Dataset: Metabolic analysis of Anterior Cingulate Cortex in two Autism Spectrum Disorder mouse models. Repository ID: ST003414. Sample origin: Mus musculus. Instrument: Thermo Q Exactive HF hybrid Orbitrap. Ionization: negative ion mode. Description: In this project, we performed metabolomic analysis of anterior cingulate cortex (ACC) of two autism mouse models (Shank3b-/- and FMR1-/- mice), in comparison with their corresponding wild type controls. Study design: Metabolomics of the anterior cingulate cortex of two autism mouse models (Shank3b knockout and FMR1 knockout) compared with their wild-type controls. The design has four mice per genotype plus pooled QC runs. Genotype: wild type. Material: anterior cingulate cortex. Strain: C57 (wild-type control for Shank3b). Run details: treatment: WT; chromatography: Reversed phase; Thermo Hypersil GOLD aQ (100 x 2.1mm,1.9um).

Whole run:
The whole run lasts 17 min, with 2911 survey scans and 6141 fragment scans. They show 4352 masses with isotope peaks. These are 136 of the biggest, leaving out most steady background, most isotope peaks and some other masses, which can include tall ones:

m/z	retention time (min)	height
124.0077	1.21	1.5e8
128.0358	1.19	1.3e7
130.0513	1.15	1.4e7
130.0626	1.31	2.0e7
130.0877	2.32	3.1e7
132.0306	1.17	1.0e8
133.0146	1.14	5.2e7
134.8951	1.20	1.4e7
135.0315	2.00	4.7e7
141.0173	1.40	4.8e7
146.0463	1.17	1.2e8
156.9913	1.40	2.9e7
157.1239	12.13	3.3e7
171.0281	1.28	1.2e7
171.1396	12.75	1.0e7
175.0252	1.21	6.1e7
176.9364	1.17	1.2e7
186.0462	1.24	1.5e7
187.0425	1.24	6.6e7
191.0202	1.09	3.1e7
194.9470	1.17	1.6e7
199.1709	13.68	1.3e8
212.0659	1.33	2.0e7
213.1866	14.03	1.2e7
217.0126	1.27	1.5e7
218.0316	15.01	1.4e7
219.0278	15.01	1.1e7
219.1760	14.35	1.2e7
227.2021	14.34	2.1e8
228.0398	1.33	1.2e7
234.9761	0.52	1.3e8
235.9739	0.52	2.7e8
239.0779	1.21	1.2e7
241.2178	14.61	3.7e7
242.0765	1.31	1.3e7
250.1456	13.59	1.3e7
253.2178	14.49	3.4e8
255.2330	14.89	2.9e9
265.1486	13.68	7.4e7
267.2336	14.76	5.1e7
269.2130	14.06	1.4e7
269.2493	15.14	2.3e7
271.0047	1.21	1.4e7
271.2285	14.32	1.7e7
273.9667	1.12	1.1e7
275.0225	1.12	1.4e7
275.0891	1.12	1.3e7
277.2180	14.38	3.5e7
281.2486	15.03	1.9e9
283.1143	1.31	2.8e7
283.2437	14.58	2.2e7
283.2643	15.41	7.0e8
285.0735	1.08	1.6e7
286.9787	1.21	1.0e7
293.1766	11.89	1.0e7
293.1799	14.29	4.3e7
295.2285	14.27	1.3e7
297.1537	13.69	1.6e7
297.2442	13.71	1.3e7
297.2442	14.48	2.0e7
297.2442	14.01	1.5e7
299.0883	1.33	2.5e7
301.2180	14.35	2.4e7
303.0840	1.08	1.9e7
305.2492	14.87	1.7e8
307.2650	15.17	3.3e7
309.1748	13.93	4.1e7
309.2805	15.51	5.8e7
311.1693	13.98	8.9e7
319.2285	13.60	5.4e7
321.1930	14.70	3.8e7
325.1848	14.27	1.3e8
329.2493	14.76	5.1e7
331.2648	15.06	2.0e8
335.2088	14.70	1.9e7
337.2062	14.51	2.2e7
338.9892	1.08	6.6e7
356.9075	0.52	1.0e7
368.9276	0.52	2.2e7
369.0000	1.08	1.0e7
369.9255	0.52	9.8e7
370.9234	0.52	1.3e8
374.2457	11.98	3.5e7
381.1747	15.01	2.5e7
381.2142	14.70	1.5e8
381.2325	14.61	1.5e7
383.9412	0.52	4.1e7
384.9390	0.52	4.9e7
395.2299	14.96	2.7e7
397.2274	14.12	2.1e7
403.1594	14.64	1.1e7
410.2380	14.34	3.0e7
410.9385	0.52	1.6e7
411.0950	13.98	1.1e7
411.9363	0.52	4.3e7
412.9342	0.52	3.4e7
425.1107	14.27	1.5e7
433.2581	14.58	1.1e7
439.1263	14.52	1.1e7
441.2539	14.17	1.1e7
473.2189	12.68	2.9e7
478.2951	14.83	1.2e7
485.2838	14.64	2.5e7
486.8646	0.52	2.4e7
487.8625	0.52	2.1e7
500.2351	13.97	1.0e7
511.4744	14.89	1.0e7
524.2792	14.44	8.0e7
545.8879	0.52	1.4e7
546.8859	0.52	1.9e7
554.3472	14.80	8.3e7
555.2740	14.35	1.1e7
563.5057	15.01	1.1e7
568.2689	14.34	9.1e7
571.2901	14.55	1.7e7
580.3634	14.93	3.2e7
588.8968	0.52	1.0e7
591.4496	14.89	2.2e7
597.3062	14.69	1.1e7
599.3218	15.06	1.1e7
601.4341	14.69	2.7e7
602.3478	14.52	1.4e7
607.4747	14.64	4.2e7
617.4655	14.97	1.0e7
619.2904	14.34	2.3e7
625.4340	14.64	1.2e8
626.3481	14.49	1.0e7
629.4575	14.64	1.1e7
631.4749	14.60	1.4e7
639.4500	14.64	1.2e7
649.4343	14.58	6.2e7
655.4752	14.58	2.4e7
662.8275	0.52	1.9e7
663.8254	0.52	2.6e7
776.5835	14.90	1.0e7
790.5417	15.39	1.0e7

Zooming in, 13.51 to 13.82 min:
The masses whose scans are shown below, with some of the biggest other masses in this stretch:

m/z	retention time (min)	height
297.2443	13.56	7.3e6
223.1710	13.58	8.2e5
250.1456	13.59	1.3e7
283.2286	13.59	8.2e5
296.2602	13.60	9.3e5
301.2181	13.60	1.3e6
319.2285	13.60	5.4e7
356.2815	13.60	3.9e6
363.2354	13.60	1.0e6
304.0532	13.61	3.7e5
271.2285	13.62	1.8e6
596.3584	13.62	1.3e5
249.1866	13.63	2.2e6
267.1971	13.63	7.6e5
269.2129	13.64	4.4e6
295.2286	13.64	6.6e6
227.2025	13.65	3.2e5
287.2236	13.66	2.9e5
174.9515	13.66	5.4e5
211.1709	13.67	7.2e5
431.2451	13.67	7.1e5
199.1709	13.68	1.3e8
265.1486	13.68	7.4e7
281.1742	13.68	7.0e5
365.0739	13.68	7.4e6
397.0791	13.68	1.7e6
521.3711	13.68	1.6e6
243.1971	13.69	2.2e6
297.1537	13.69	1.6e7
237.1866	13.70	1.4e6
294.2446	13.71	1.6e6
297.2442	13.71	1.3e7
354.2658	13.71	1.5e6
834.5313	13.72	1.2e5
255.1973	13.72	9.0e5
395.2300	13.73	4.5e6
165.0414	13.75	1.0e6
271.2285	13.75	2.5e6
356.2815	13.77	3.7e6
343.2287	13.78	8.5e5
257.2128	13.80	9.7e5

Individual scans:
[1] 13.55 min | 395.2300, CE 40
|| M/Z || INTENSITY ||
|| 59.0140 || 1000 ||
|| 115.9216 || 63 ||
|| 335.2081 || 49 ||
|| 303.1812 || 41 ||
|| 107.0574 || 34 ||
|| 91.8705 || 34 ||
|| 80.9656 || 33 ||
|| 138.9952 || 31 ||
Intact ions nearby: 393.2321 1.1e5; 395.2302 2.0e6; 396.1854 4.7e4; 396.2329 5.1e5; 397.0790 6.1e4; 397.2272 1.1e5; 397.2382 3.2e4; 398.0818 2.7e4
Formula candidates: C18H35O9-, score 0.86. Assuming C18H35O9-: assigned ions: 335.2081 C16H31O7-, 303.1812 C15H27O6-, 59.0140 C2H3O2-.

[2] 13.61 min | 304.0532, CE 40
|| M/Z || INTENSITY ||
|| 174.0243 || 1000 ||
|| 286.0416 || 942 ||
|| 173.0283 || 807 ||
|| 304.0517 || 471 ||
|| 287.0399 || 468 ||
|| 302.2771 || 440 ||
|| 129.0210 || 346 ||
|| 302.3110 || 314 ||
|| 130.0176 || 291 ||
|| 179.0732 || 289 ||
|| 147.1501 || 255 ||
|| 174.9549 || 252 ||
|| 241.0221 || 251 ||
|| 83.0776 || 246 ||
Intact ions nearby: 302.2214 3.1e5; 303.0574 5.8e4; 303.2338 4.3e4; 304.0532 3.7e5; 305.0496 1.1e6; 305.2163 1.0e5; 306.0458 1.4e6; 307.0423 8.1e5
Precursor loses H2O to 286.0416.

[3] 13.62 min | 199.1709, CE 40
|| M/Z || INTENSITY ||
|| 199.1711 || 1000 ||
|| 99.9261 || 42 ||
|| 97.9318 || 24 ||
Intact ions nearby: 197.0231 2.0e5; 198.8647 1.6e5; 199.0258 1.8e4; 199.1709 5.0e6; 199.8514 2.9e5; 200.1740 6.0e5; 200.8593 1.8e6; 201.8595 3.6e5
The ion is C12H23O2-.

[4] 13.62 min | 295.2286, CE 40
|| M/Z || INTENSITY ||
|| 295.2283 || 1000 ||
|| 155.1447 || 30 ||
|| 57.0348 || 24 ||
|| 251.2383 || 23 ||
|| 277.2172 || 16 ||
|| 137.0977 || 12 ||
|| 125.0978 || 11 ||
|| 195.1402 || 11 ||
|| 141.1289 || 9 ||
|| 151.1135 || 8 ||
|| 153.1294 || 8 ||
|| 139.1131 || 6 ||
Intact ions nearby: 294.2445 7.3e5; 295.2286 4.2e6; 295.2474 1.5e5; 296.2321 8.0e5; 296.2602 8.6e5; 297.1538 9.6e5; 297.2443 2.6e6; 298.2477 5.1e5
Ion C18H31O3-, likely [M-H]- of C18H32O3; structure open. Class: Fatty Acyls.
Fragment ions: 57.0348 C3H5O-; 125.0978 C8H13O-; 137.0977 C9H13O-; 139.1131 C9H15O-; 141.1289 C9H17O-; 151.1135 C10H15O-; 153.1294 C10H17O-; 155.1447 C10H19O-; 195.1402 C12H19O2-; 251.2383 C17H31O- (CO2 lost); 277.2172 C18H29O2- (H2O lost); 295.2283 C18H31O3- precursor

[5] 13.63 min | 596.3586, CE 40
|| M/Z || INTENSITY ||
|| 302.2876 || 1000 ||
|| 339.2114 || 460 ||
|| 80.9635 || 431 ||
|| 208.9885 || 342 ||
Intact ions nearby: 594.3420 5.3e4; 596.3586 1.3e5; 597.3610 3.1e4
Best ion formula, uncertain: C28H55NO10P-. This scan alone may not settle the call.

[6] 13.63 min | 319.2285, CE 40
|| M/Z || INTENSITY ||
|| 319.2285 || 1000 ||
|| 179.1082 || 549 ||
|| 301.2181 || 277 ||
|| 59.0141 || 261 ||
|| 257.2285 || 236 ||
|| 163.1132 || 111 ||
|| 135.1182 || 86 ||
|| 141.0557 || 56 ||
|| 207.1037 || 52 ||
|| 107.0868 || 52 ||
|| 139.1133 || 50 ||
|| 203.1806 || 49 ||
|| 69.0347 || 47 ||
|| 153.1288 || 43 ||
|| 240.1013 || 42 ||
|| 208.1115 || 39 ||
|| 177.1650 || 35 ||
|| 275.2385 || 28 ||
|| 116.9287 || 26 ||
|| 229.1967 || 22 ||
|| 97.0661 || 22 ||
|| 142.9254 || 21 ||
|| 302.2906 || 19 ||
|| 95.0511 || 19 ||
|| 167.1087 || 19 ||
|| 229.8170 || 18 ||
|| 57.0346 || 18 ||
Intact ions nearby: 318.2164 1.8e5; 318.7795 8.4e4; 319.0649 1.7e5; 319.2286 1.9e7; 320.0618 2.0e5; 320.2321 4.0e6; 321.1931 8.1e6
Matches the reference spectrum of FA 20:4;O: C20H32O3, ion [M-H]-.
Fragment ions: 59.0141 C2H3O2-; 69.0347 C4H5O-; 107.0868 C8H11-; 135.1182 C10H15-; 139.1133 C9H15O-; 153.1288 C10H17O-; 163.1132 C11H15O-; 179.1082 C11H15O2-; 203.1806 C15H23-; 207.1037 C12H15O3-; 229.1967 C17H25- (C3H6O3 lost); 257.2285 C19H29- (CH2O3 lost); 275.2385 C19H31O- (CO2 lost); 301.2181 C20H29O2- (H2O lost); 319.2285 C20H31O3- precursor

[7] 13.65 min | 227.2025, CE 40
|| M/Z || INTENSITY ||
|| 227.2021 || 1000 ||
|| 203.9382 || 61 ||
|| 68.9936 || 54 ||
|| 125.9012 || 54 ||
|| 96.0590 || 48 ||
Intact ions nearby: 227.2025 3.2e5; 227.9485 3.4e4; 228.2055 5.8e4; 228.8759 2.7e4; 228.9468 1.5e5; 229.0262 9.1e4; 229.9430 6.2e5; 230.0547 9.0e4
Best ion formula, uncertain: C14H27O2-.

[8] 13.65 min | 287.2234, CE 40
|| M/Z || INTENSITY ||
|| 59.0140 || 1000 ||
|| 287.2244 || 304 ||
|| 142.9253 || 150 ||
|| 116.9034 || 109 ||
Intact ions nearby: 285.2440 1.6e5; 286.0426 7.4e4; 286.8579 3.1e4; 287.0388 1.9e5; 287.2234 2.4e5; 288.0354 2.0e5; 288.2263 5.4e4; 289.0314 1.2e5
The ion is C16H31O4-.
Fragment ions: 59.0140 C2H3O2-; 287.2244 C16H31O4- precursor

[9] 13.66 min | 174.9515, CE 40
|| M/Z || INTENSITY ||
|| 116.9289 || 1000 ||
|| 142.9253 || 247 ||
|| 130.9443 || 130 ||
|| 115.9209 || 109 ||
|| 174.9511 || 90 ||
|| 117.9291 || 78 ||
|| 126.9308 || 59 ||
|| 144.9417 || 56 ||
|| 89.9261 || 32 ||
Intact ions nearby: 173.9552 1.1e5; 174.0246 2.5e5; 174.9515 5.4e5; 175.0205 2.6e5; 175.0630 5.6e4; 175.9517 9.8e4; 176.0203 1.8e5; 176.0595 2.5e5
Reads as inorganic or metal-containing ion.

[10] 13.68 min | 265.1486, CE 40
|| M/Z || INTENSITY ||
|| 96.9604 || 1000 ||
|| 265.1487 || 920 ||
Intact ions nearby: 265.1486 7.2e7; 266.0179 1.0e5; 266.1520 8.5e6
[M-H]- of C12H26O4S; probably Dodecyl sulfate, CCCCCCCCCCCCOS(=O)(=O)O or a near isomer. Class: Organic sulfuric acids and derivatives.
Fragment ions: 96.9604 HO4S-; 265.1487 C12H25O4S- precursor

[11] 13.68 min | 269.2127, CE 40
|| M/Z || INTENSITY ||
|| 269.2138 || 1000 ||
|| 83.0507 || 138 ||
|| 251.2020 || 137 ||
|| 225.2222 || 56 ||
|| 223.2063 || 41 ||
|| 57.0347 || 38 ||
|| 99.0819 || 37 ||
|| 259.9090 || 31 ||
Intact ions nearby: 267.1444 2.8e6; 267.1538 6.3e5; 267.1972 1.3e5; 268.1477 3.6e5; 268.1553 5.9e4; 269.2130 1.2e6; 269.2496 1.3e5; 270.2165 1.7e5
The ion is C16H29O3-. Class: Fatty Acyls.
Fragment ions: 57.0347 C3H5O-; 83.0507 C5H7O-; 99.0819 C6H11O-; 225.2222 C15H29O- (CO2 lost); 251.2020 C16H27O2- (H2O lost); 269.2138 C16H29O3- precursor

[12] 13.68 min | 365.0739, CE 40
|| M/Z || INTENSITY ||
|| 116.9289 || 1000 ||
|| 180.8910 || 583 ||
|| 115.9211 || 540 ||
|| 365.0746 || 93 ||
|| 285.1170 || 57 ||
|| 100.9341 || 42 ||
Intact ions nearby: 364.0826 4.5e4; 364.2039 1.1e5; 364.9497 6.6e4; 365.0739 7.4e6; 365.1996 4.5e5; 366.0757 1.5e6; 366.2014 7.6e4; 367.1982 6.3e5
Reads as inorganic or metal-containing ion.

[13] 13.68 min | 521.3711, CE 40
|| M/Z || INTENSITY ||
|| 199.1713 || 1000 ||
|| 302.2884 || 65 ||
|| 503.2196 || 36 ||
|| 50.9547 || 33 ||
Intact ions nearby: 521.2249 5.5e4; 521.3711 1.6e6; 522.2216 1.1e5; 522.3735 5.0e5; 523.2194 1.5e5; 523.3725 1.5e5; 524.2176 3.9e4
Formula candidates: C27H53O9-, score 0.77.

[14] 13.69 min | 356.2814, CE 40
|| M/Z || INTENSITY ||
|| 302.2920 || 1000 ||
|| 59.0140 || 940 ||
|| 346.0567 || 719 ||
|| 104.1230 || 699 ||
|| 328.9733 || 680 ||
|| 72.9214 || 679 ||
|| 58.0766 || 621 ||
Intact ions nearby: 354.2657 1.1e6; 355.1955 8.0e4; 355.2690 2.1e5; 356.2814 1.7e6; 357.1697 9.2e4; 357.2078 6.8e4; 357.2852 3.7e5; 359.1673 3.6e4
Best ion formula, uncertain: C20H38NO4-. This scan alone may not settle the call. Much of the strong signal is not assigned to this ion.

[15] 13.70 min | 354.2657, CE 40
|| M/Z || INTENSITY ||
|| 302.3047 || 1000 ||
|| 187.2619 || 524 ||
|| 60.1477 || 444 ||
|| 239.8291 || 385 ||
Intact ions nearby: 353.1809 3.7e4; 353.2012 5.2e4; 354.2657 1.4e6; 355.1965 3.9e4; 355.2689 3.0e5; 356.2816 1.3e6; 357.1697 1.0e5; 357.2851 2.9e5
Best ion formula, uncertain: C20H36NO4-. Another ion of the same compound would help confirm this. Much of the strong signal is not assigned to this ion.

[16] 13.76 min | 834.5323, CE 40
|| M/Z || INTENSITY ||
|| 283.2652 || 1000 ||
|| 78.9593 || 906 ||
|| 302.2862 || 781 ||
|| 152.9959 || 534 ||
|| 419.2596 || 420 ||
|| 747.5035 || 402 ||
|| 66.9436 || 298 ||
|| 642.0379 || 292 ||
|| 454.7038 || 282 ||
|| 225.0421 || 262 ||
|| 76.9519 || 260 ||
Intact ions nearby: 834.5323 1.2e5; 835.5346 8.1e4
Ion C46H77NO10P-, likely [M-H]- of C46H78NO10P; structure open. Class: Glycerophospholipids.
Fragment ions: 78.9593 O3P-; 152.9959 C3H6O5P-; 283.2652 C18H35O2-; 302.2862 C21H36N-; 419.2596 C28H35O3-

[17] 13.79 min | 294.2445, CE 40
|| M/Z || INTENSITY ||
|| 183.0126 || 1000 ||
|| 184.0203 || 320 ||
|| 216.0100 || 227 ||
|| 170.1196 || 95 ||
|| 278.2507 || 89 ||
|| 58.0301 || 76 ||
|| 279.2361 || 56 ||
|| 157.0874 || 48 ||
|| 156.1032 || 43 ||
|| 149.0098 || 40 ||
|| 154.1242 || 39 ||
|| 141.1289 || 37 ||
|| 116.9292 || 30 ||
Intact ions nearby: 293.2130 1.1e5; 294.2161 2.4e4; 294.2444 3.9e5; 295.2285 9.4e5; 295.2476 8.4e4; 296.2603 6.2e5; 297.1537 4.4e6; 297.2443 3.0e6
The ion is C18H32NO2-. This scan alone may not settle the call. Much of the strong signal is not assigned to this ion.

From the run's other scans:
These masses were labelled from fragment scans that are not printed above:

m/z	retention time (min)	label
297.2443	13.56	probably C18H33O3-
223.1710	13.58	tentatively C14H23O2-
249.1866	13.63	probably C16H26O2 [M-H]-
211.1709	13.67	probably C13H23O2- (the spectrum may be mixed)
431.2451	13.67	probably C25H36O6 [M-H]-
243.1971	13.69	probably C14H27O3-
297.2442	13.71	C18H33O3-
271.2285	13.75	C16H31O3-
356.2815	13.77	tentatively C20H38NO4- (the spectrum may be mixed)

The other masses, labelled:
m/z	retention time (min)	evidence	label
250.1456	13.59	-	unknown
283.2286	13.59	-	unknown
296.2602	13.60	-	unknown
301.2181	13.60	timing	probably [M-H-H2O]- of the molecule that gives 319.2285 (putatively FA 20:4;O)
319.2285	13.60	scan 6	putatively FA 20:4;O, C20H32O3 [M-H]-
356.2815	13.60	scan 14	tentatively C20H38NO4- (the spectrum may be mixed)
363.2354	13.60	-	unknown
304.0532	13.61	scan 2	unknown
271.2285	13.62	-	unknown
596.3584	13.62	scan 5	tentatively C28H55NO10P-
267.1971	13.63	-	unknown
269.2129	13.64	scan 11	C16H29O3-
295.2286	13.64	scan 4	probably C18H32O3 [M-H]-
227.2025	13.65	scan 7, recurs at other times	tentatively C14H27O2- (perhaps background, or a peak's tail)
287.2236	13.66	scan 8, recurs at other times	C16H31O4- (perhaps background, or a peak's tail)
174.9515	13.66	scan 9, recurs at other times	probably an inorganic or metal-containing ion (perhaps background, or a peak's tail)
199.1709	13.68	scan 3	probably C12H23O2-
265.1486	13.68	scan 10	likely Dodecyl sulfate or an isomer, C12H26O4S [M-H]-, usually a lab contaminant
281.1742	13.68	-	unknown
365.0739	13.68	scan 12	probably an inorganic or metal-containing ion
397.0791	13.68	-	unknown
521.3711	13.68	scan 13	unknown
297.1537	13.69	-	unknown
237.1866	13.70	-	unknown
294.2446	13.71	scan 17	probably C18H32NO2- (the spectrum may be mixed)
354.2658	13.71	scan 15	tentatively C20H36NO4- (the spectrum may be mixed)
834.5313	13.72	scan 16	probably C46H78NO10P [M-H]-
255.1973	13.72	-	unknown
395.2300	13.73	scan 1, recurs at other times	unknown (perhaps background, or a peak's tail)
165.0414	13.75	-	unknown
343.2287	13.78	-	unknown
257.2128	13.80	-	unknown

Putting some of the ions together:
- At 13.60 min, 2 masses probably come from one molecule, putatively FA 20:4;O (C20H32O3): 319.2285 [M-H]- and 301.2181 [M-H-H2O]-.